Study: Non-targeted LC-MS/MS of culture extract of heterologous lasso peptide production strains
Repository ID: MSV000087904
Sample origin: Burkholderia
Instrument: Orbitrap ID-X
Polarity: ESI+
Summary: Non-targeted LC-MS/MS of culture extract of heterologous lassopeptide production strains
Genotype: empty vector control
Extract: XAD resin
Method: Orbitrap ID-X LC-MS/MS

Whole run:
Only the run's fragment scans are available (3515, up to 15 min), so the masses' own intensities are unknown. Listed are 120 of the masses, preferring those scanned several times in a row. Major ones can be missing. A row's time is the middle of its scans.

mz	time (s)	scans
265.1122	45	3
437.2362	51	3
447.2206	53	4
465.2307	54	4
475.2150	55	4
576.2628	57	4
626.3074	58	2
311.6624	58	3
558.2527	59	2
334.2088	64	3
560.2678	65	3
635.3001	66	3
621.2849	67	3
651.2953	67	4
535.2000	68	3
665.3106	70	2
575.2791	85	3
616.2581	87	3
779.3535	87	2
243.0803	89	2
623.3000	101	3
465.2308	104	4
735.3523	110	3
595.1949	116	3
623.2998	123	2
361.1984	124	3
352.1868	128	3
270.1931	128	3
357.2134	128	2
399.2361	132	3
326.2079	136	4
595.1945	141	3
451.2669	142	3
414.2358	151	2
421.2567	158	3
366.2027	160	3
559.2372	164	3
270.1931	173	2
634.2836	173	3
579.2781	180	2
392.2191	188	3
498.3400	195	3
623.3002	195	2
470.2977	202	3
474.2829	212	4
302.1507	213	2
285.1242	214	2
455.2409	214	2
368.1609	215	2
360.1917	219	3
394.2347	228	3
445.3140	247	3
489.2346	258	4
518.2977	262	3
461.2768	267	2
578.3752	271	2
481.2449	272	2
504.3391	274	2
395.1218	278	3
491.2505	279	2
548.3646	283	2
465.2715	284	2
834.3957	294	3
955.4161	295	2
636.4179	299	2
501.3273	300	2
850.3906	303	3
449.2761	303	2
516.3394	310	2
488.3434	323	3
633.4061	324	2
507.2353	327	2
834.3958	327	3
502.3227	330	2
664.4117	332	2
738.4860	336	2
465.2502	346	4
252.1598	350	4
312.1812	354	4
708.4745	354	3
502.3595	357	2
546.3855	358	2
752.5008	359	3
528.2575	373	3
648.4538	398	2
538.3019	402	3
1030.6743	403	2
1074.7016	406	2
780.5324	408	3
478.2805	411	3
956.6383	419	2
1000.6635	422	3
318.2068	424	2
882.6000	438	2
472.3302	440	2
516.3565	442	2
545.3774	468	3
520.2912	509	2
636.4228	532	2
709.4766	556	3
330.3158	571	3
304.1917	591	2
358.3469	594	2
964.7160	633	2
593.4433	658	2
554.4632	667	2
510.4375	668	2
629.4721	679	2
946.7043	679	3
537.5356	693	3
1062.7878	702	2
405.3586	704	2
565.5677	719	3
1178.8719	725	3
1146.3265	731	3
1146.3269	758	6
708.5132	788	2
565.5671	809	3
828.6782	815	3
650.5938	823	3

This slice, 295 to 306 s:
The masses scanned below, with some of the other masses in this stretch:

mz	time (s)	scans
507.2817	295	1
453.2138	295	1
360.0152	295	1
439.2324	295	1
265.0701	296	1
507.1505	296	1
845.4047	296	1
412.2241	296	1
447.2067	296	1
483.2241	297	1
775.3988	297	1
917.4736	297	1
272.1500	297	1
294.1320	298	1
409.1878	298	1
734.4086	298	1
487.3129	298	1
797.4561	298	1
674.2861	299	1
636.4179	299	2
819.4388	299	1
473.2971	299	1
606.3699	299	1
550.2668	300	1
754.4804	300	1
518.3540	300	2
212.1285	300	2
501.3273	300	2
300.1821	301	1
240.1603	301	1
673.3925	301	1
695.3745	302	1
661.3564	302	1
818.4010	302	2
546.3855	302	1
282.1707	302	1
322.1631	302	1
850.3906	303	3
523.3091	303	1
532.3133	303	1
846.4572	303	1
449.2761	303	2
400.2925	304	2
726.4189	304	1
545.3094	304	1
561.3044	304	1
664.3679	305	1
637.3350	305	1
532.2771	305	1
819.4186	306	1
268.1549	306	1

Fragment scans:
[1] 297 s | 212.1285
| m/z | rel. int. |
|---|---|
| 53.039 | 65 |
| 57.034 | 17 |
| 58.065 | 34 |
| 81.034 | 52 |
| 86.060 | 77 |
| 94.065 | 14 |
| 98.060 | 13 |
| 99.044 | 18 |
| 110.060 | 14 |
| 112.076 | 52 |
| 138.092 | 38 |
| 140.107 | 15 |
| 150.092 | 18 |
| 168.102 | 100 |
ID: Composition C11H18NO3+; not identified further. Confidence 1.00.
Peaks:
- 53.039 C4H5+ (C7H13NO3 lost)
- 57.034 C3H5O+ (C8H13NO2 lost)
- 58.065 C3H8N+ (C8H10O3 lost)
- 81.034 C5H5O+ (C6H13NO2 lost)
- 86.060 C4H8NO+ (C7H10O2 lost)
- 94.065 C6H8N+ (C5H10O3 lost)
- 98.060 C5H8NO+ (C6H10O2 lost)
- 99.044 C5H7O2+ (C6H11NO lost)
- 110.060 C6H8NO+ (C5H10O2 lost)
- 112.076 C6H10NO+ (C5H8O2 lost)
- 138.092 C8H12NO+ (C3H6O2 lost)
- 140.107 C8H14NO+ (C3H4O2 lost)
- 150.092 C9H12NO+ (C2H6O2 lost)
- 168.102 C9H14NO2+ (C2H4O lost)

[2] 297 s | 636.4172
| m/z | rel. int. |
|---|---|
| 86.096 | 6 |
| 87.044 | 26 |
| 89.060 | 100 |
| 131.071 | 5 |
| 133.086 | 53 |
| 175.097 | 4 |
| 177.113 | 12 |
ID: Likely formula C28H58O14 ([M+NH4]+, ion C28H62NO14+). Confidence 0.92. Likely class: Organooxygen compounds.
Possible structures for C28H58O14 [M+NH4]+ (probability):
- CCOCCOCCOCCOCCOCCOCCOCCOCCOCCOCCOCCOCCOCCO, p=0.19
- OCCOCCOCCOCCOCCOCCOCCCCOCCOCCOCCOCCOCCOCCO (in silico), p=0.13
- none of these, p=0.68
Peaks:
- 87.044 C4H7O2+
- 89.060 C4H9O2+
- 131.071 C6H11O3+
- 175.097 C8H15O4+
- 177.113 C8H17O4+

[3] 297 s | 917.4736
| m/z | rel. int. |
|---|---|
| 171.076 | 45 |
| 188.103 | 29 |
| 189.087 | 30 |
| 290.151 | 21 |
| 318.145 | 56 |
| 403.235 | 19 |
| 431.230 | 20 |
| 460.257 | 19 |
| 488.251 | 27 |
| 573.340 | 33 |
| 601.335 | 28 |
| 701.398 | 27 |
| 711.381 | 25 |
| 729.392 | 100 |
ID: Small ions: 171.076 C7H11N2O3+. Formula: undetermined. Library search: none.

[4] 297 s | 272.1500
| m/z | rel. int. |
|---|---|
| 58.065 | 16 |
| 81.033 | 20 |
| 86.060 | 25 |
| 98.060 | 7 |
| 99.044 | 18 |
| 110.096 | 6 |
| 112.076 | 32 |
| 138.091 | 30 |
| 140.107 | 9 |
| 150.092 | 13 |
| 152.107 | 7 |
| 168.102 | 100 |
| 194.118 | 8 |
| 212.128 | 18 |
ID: Composition C13H22NO5+; not identified further. Confidence 0.94.
Peaks:
- 58.065 C3H8N+
- 81.033 C5H5O+ (C8H17NO4 lost)
- 86.060 C4H8NO+ (C9H14O4 lost)
- 98.060 C5H8NO+ (C8H14O4 lost)
- 99.044 C5H7O2+ (C8H15NO3 lost)
- 110.096 C7H12N+ (C6H10O5 lost)
- 112.076 C6H10NO+ (C7H12O4 lost)
- 138.091 C8H12NO+ (C5H10O4 lost)
- 140.107 C8H14NO+ (C5H8O4 lost)
- 150.092 C9H12NO+ (C4H10O4 lost)
- 152.107 C9H14NO+ (C4H8O4 lost)
- 168.102 C9H14NO2+ (C4H8O3 lost)
- 194.118 C11H16NO2+ (C2H6O3 lost)
- 212.128 C11H18NO3+ (C2H4O2 lost)

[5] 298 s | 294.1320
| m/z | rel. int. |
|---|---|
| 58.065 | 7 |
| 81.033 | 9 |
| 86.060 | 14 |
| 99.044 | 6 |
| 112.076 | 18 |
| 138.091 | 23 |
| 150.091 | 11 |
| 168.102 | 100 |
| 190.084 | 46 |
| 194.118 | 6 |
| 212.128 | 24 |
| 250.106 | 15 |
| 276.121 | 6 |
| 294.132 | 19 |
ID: Composition C13H21NNaO5+; not identified further. Another ion of the same compound would help confirm this. Confidence 0.92.
Peaks:
- 58.065 C3H8N+
- 81.033 C5H5O+
- 86.060 C4H8NO+
- 99.044 C5H7O2+ (C8H14NNaO3 lost)
- 112.076 C6H10NO+ (C7H11NaO4 lost)
- 138.091 C8H12NO+ (C5H9NaO4 lost)
- 150.091 C9H12NO+ (C4H9NaO4 lost)
- 168.102 C9H14NO2+ (C4H7NaO3 lost)
- 190.084 C9H13NNaO2+ (C4H8O3 lost)
- 194.118 C11H16NO2+ (C2H5NaO3 lost)
- 212.128 C11H18NO3+ (C2H3NaO2 lost)
- 250.106 C11H17NNaO4+ (C2H4O lost)
- 276.121 C13H19NNaO4+ (H2O lost)
- 294.132 precursor

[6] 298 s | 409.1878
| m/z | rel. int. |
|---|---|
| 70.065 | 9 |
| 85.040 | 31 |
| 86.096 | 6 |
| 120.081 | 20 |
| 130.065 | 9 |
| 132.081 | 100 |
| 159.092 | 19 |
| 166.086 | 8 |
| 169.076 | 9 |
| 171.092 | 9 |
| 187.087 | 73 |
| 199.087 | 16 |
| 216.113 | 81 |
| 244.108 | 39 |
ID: Composition C22H25N4O4+; not identified further. Confidence 1.00.
Peaks:
- 70.065 C4H8N+
- 85.040 C3H5N2O+
- 86.096 C5H12N+
- 120.081 C8H10N+
- 130.065 C9H8N+
- 132.081 C9H10N+
- 159.092 C10H11N2+
- 166.086 C9H12NO2+
- 169.076 C11H9N2+
- 171.092 C11H11N2+
- 187.087 C11H11N2O+
- 199.087 C12H11N2O+
- 216.113 C12H14N3O+ (C10H11NO3 lost)
- 244.108 C13H14N3O2+ (C9H11NO2 lost)

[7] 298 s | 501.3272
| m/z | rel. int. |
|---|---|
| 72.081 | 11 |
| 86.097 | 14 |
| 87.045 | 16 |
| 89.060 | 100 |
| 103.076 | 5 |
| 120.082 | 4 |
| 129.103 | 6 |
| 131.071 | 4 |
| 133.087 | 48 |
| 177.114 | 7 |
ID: Small ions: 89.060 C4H9O2+, 87.045 C4H7O2+, 86.097 C5H12N+, 72.081 C4H10N+. Commonly read as 89.060 (polyethylene glycol unit), though other structures fit. Formula: undetermined. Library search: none.

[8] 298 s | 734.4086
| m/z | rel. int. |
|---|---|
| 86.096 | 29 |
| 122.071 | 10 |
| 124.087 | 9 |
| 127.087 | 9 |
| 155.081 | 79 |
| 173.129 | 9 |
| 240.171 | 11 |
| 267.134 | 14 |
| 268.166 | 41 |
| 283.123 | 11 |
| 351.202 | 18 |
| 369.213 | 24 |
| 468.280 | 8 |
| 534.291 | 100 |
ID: Small ions: 173.129 C8H17N2O2+, 155.081 C7H11N2O2+, 127.087 C6H11N2O+, 124.087 C6H10N3+, 122.071 C6H8N3+, 86.096 C5H12N+. Commonly read as 86.096 (leucine or isoleucine immonium), though other structures fit. Formula candidates: C34H60N3O14+, score 0.11. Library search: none.

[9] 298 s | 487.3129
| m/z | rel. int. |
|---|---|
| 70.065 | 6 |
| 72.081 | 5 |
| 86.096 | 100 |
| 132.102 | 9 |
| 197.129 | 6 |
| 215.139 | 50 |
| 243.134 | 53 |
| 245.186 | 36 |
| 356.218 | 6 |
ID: Likely formula C23H42N4O7 ([M+H]+, ion C23H43N4O7+). Confidence 0.94.
Possible structures for C23H42N4O7 [M+H]+ (probability):
- CCC(C)C(N)C(=O)NC(CCC(=O)O)C(=O)NC(C(=O)NC(CC(C)C)C(=O)O)C(C)CC (in silico), p=0.06
- CCC(C)C(N)C(=O)NC(CCC(=O)O)C(=O)NC(C(=O)NC(C(=O)O)C(C)CC)C(C)CC (in silico), p=0.05
- none of these, p=0.89
Peaks:
- 70.065 C4H8N+
- 72.081 C4H10N+
- 86.096 C5H12N+
- 132.102 C6H14NO2+
- 197.129 C10H17N2O2+
- 215.139 C10H19N2O3+
- 243.134 C11H19N2O4+
- 245.186 C12H25N2O3+
- 356.218 C17H30N3O5+ (C6H13NO2 lost)

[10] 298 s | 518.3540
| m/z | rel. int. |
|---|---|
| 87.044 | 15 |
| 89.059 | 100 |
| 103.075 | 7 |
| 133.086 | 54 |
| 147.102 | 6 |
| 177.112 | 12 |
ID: Likely formula C23H48O11 ([M+NH4]+, ion C23H52NO11+). Confidence 0.97. Likely class: Organooxygen compounds.
Peaks:
- 87.044 C4H7O2+
- 89.059 C4H9O2+
- 103.075 C5H11O2+
- 147.102 C7H15O3+
- 177.112 C8H17O4+

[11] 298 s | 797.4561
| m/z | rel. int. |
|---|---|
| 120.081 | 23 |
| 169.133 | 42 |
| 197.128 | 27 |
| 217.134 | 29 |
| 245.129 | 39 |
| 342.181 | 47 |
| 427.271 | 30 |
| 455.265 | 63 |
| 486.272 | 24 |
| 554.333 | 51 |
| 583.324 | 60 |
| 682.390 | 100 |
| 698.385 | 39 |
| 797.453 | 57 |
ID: Likely formula C40H60N8O9 ([M+H]+, ion C40H61N8O9+). Confidence 0.82.
Possible structures for C40H60N8O9 [M+H]+ (probability):
- CC(C)CC(NC(=O)C(Cc1ccccc1)NC(=O)C1CCCN1C(=O)C1CCCN1C(=O)C(N)C(C)C)C(=O)NC(CCC(N)=O)C(=O)N1CCCC1C(=O)O, p=0.12
- none of these, p=0.88
Peaks:
- 120.081 C8H10N+
- 169.133 C9H17N2O+
- 197.128 C10H17N2O2+
- 217.134 C13H17N2O+
- 245.129 C14H17N2O2+
- 342.181 C19H24N3O3+
- 583.324 C30H43N6O6+
- 682.390 C35H52N7O7+ (C5H9NO2 lost)
- 698.385 C35H52N7O8+ (C5H9NO lost)
- 797.453 precursor

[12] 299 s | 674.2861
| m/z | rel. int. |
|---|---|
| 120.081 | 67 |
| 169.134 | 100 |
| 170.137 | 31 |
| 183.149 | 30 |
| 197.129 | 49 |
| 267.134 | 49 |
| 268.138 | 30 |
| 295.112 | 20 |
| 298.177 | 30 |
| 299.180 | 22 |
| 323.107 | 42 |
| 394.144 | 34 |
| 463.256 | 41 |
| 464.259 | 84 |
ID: Small ions: 169.134 C9H17N2O+, 120.081 C8H10N+. Commonly read as 120.081 (phenylalanine immonium), though other structures fit. Formula: undetermined. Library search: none.

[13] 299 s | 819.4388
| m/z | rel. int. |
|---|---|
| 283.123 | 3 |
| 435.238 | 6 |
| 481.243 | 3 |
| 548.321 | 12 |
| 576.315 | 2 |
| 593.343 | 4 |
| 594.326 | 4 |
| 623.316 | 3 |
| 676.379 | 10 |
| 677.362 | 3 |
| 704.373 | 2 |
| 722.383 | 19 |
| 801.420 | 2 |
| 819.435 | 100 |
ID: Appears at about the same time as scan 11, and the two masses fit one molecule, C40H60N8O9, as [M+H]+ there and [M+Na]+ here. So this ion is probably C40H60N8NaO9+.
Peaks:
- 676.379 C34H51N7NaO6+ (C6H9NO3 lost)
- 704.373 C35H51N7NaO7+ (C5H9NO2 lost)
- 722.383 C35H53N7NaO8+ (C5H7NO lost)
- 819.435 precursor

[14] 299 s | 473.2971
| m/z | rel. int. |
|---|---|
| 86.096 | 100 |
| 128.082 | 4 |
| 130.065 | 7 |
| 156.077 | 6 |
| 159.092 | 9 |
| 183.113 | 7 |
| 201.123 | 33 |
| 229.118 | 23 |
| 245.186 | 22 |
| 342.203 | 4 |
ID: Likely formula C22H40N4O7 ([M+H]+, ion C22H41N4O7+). Confidence 0.96.
Peaks:
- 86.096 C5H12N+
- 128.082 C5H10N3O+
- 130.065 C9H8N+
- 156.077 C6H10N3O2+
- 159.092 C10H11N2+
- 183.113 C9H15N2O2+
- 201.123 C9H17N2O3+
- 229.118 C10H17N2O4+
- 245.186 C12H25N2O3+
- 342.203 C16H28N3O5+ (C6H13NO2 lost)

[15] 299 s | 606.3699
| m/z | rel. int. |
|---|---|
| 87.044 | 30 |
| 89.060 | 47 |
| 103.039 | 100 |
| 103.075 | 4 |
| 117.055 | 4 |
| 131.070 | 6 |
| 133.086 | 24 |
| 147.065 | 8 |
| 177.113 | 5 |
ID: Likely formula C26H52O14 ([M+NH4]+, ion C26H56NO14+). Confidence 0.98.
Possible structures for C26H52O14 [M+NH4]+ (probability):
- CCOC(=O)COCCOCCOCCOCCOCCOCCOCCOCCOCCOCCOCCO (in silico), p=0.11
- COC(=O)CCOCCOCCOCCOCCOCCOCCOCCOCCOCCOCCOCCO, p=0.06
- none of these, p=0.83
Peaks:
- 87.044 C4H7O2+
- 89.060 C4H9O2+
- 103.039 C4H7O3+
- 103.075 C5H11O2+
- 117.055 C5H9O3+
- 131.070 C6H11O3+
- 147.065 C6H11O4+
- 177.113 C8H17O4+

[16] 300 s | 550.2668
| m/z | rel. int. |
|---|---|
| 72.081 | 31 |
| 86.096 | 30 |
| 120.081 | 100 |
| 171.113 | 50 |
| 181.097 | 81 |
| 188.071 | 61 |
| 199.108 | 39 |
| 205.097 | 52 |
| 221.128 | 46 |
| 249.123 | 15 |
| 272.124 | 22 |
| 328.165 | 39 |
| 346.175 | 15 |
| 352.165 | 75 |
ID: Likely formula C29H35N5O6 ([M+H]+, ion C29H36N5O6+). Confidence 0.99.
Possible structures for C29H35N5O6 [M+H]+ (probability):
- CC(O)C(NC(=O)C1CCCN1)C(=O)NC(Cc1ccccc1)C(=O)NC(Cc1c[nH]c2ccccc12)C(=O)O (in silico), p=0.23
- none of these, p=0.77
Peaks:
- 72.081 C4H10N+
- 86.096 C5H12N+
- 120.081 C8H10N+
- 171.113 C8H15N2O2+
- 181.097 C9H13N2O2+
- 188.071 C11H10NO2+
- 199.108 C9H15N2O3+
- 205.097 C11H13N2O2+
- 221.128 C12H17N2O2+
- 249.123 C13H17N2O3+
- 272.124 C11H18N3O5+
- 328.165 C18H22N3O3+
- 346.175 C18H24N3O4+
- 352.165 C20H22N3O3+ (C9H14N2O3 lost)

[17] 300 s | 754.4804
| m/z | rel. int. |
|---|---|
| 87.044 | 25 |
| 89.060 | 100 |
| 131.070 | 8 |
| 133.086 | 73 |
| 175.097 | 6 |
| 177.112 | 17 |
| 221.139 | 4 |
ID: [M+NH4]+ of C33H68O17; a weak lead is OCCCOCCOCCOCCOCCOCCOCCOCCOCCOCCOCCOCCOCCOCCOCCOCCO or something close to it. Confidence 0.51.
Peaks:
- 87.044 C4H7O2+
- 89.060 C4H9O2+
- 131.070 C6H11O3+
- 175.097 C8H15O4+
- 177.112 C8H17O4+
- 221.139 C10H21O5+

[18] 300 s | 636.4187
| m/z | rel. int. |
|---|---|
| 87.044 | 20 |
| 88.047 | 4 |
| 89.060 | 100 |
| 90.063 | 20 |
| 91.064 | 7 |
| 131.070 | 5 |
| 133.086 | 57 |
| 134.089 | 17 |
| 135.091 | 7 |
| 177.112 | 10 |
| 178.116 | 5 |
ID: Likely formula C28H58O14 ([M+NH4]+, ion C28H62NO14+). Confidence 0.91.
Possible structures for C28H58O14 [M+NH4]+ (probability):
- CCOCCOCCOCCOCCOCCOCCOCCOCCOCCOCCOCCOCCOCCO, p=0.19
- OCCOCCOCCOCCOCCOCCOCCCCOCCOCCOCCOCCOCCOCCO (in silico), p=0.13
- none of these, p=0.68
Peaks:
- 87.044 C4H7O2+
- 89.060 C4H9O2+
- 131.070 C6H11O3+
- 177.112 C8H17O4+

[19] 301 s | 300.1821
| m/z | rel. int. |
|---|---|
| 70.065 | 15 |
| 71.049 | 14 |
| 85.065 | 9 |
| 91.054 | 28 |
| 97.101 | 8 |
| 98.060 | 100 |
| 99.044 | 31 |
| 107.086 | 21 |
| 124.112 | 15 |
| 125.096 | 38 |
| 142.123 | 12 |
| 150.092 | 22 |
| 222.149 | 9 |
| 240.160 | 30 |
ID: Composition C15H26NO5+; not identified further. Confidence 0.93.
Peaks:
- 70.065 C4H8N+
- 71.049 C4H7O+
- 85.065 C5H9O+
- 91.054 C7H7+
- 97.101 C7H13+
- 98.060 C5H8NO+
- 99.044 C5H7O2+
- 107.086 C8H11+ (C7H15NO5 lost)
- 124.112 C8H14N+ (C7H12O5 lost)
- 125.096 C8H13O+ (C7H13NO4 lost)
- 142.123 C8H16NO+ (C7H10O4 lost)
- 150.092 C9H12NO+ (C6H14O4 lost)
- 222.149 C13H20NO2+ (C2H6O3 lost)
- 240.160 C13H22NO3+ (C2H4O2 lost)

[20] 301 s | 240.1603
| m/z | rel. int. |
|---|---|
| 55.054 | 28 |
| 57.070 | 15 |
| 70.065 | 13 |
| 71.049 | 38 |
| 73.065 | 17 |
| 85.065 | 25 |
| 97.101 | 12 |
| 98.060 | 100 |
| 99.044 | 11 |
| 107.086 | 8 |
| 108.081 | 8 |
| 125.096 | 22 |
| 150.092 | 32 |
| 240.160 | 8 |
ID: Composition C13H22NO3+; not identified further. Confidence 0.99.
Peaks:
- 55.054 C4H7+ (C9H15NO3 lost)
- 57.070 C4H9+ (C9H13NO3 lost)
- 70.065 C4H8N+ (C9H14O3 lost)
- 71.049 C4H7O+ (C9H15NO2 lost)
- 73.065 C4H9O+ (C9H13NO2 lost)
- 85.065 C5H9O+ (C8H13NO2 lost)
- 97.101 C7H13+ (C6H9NO3 lost)
- 98.060 C5H8NO+ (C8H14O2 lost)
- 99.044 C5H7O2+ (C8H15NO lost)
- 107.086 C8H11+ (C5H11NO3 lost)
- 108.081 C7H10N+ (C6H12O3 lost)
- 125.096 C8H13O+ (C5H9NO2 lost)
- 150.092 C9H12NO+ (C4H10O2 lost)
- 240.160 precursor

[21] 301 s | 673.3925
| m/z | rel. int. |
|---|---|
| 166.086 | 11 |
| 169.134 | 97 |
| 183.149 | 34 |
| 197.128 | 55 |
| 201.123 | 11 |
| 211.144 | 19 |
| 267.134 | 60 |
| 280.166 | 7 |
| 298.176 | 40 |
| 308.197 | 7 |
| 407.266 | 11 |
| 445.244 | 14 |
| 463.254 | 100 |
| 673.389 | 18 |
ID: Likely formula C34H52N6O8 ([M+H]+, ion C34H53N6O8+). Confidence 0.98.
Peaks:
- 166.086 C9H12NO2+
- 169.134 C9H17N2O+
- 183.149 C10H19N2O+
- 197.128 C10H17N2O2+
- 201.123 C9H17N2O3+
- 211.144 C11H19N2O2+
- 267.134 C13H19N2O4+
- 280.166 C14H22N3O3+
- 298.176 C14H24N3O4+
- 308.197 C16H26N3O3+
- 445.244 C23H33N4O5+
- 463.254 C23H35N4O6+
- 673.389 precursor

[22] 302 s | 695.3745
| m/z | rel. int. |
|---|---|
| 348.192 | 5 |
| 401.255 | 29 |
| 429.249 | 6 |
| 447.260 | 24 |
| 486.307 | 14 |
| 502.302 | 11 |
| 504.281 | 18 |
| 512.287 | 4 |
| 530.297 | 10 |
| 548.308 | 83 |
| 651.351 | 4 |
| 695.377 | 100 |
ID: Elutes with scan 21, and together they fit one molecule, C34H52N6O8, as [M+H]+ there and [M+Na]+ here. The ion is then C34H52N6NaO8+.
Peaks:
- 348.192 C18H26N3O4+
- 447.260 C23H35N4O5+
- 502.302 C26H40N5O5+ (C8H12NNaO3 lost)
- 695.377 precursor

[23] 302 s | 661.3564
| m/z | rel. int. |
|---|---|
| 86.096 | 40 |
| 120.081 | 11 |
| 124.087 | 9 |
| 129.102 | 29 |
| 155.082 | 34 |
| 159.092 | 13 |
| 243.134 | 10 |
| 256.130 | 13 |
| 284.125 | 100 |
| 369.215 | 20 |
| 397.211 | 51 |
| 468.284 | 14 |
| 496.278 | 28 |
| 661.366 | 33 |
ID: Small ions: 159.092 C10H11N2+, 155.082 C7H11N2O2+, 129.102 C6H13N2O+, 124.087 C6H10N3+, 120.081 C8H10N+, 86.096 C5H12N+. Commonly read as 86.096 (leucine or isoleucine immonium), though other structures fit. Formula: undetermined. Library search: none.

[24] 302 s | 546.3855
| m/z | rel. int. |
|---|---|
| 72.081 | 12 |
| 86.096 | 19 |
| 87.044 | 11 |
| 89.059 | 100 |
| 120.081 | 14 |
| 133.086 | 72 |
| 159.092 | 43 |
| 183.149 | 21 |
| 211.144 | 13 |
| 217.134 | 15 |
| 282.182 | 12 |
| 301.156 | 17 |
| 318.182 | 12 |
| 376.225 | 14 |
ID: Likely formula C25H52O11 ([M+NH4]+, ion C25H56NO11+). A better scan would help confirm this. Confidence 0.89.
Possible structures for C25H52O11 [M+NH4]+ (probability):
- CC(CO)OCC(C)OCC(C)OCC(C)OCC(C)OCCOCCOCCOCCOCCO (in silico), p=0.09
- CC(O)COC(C)COC(C)COC(C)COC(C)COCCOCCOCCOCCOCCO (in silico), p=0.04
- none of these, p=0.87
Peaks:
- 87.044 C4H7O2+
- 89.059 C4H9O2+
- 282.182 C16H26O4+•

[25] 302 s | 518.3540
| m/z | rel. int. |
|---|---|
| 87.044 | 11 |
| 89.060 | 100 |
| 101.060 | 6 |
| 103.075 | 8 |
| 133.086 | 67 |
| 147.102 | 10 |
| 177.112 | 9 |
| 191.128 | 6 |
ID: Likely formula C23H48O11 ([M+NH4]+, ion C23H52NO11+). Confidence 0.97.
Peaks:
- 87.044 C4H7O2+
- 89.060 C4H9O2+
- 101.060 C5H9O2+
- 103.075 C5H11O2+
- 147.102 C7H15O3+
- 177.112 C8H17O4+
- 191.128 C9H19O4+

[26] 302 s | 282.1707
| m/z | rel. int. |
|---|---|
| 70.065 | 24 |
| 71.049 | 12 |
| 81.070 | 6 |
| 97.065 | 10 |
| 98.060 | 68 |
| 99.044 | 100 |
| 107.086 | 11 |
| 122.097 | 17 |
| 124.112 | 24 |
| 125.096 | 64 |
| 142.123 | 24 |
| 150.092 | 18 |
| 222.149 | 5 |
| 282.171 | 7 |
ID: Composition C15H24NO4+; not identified further. Confidence 0.98.
Peaks:
- 70.065 C4H8N+
- 71.049 C4H7O+
- 81.070 C6H9+
- 97.065 C6H9O+ (C9H15NO3 lost)
- 98.060 C5H8NO+ (C10H16O3 lost)
- 99.044 C5H7O2+ (C10H17NO2 lost)
- 107.086 C8H11+ (C7H13NO4 lost)
- 122.097 C8H12N+ (C7H12O4 lost)
- 124.112 C8H14N+ (C7H10O4 lost)
- 125.096 C8H13O+ (C7H11NO3 lost)
- 142.123 C8H16NO+ (C7H8O3 lost)
- 150.092 C9H12NO+ (C6H12O3 lost)
- 222.149 C13H20NO2+ (C2H4O2 lost)
- 282.171 precursor

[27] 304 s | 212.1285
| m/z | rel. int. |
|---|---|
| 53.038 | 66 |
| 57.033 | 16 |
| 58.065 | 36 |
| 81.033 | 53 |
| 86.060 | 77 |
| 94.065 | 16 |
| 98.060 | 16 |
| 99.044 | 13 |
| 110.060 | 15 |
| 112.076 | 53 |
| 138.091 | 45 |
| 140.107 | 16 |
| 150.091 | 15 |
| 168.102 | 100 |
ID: Composition C11H18NO3+; not identified further. Confidence 1.00.
Peaks:
- 53.038 C4H5+ (C7H13NO3 lost)
- 57.033 C3H5O+ (C8H13NO2 lost)
- 58.065 C3H8N+ (C8H10O3 lost)
- 81.033 C5H5O+ (C6H13NO2 lost)
- 86.060 C4H8NO+ (C7H10O2 lost)
- 94.065 C6H8N+ (C5H10O3 lost)
- 98.060 C5H8NO+ (C6H10O2 lost)
- 99.044 C5H7O2+ (C6H11NO lost)
- 110.060 C6H8NO+ (C5H10O2 lost)
- 112.076 C6H10NO+ (C5H8O2 lost)
- 138.091 C8H12NO+ (C3H6O2 lost)
- 140.107 C8H14NO+ (C3H4O2 lost)
- 150.091 C9H12NO+ (C2H6O2 lost)
- 168.102 C9H14NO2+ (C2H4O lost)

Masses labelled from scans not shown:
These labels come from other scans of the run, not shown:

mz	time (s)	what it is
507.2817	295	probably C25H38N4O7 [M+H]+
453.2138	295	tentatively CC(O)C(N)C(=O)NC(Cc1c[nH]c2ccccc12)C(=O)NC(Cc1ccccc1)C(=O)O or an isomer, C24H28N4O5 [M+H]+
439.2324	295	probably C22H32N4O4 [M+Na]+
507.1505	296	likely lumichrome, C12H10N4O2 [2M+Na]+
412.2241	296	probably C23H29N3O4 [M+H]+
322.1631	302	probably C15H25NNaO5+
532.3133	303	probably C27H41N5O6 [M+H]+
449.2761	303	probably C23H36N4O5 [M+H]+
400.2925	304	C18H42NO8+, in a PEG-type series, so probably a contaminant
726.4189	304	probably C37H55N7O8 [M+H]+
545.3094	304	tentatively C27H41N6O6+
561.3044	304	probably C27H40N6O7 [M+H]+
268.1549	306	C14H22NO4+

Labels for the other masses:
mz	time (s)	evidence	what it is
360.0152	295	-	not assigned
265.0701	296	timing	probably [M+Na]+ of the molecule that gives 507.1505 (likely lumichrome)
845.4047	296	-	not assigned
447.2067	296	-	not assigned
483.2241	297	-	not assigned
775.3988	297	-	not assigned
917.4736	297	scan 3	not assigned
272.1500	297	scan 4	C13H22NO5+
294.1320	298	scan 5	probably C13H21NNaO5+
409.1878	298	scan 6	C22H25N4O4+
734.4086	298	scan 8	not assigned
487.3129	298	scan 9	probably C23H42N4O7 [M+H]+
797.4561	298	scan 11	probably C40H60N8O9 [M+H]+
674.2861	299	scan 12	not assigned
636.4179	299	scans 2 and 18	probably C28H58O14 [M+NH4]+, in a PEG-type series, so probably a contaminant
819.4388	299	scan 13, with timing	probably [M+Na]+ of the molecule that gives 797.4561 (C40H60N8O9)
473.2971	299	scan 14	probably C22H40N4O7 [M+H]+
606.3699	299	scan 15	probably C26H52O14 [M+NH4]+, in a PEG-type series, so probably a contaminant
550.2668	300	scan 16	probably C29H35N5O6 [M+H]+
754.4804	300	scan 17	tentatively OCCCOCCOCCOCCOCCOCCOCCOCCOCCOCCOCCOCCOCCOCCOCCOCCO or an isomer, C33H68O17 [M+NH4]+, usually a lab contaminant
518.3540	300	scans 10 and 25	probably C23H48O11 [M+NH4]+, in a PEG-type series, so probably a contaminant
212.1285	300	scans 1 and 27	C11H18NO3+
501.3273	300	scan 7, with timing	probably [M+H]+ of the molecule that gives 518.3540 (C23H48O11), in a PEG-type series, so probably a contaminant
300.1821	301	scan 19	C15H26NO5+
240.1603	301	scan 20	C13H22NO3+
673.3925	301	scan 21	probably C34H52N6O8 [M+H]+
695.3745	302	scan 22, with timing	probably [M+Na]+ of the molecule that gives 673.3925 (C34H52N6O8)
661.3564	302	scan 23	not assigned
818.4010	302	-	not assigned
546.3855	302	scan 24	probably C25H52O11 [M+NH4]+
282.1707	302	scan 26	C15H24NO4+
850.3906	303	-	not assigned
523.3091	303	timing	probably [M+Na]+ of the molecule that gives 518.3540 (C23H48O11), in a PEG-type series, so probably a contaminant
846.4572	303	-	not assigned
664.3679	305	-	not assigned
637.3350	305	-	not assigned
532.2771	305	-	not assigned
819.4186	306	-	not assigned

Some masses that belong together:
- At 296 s, 2 masses probably come from one molecule, likely lumichrome (C12H10N4O2): 507.1505 [2M+Na]+ and 265.0701 [M+Na]+.
- At 298 s, 2 masses probably come from one molecule, C40H60N8O9: 797.4561 [M+H]+ and 819.4388 [M+Na]+.
- At 300 s, 3 masses probably come from one molecule, C23H48O11, in a PEG-type series, so probably a contaminant: 518.3540 [M+NH4]+, 501.3273 [M+H]+ and 523.3091 [M+Na]+.
- At 301 s, 2 masses probably come from one molecule, C34H52N6O8: 673.3925 [M+H]+ and 695.3745 [M+Na]+.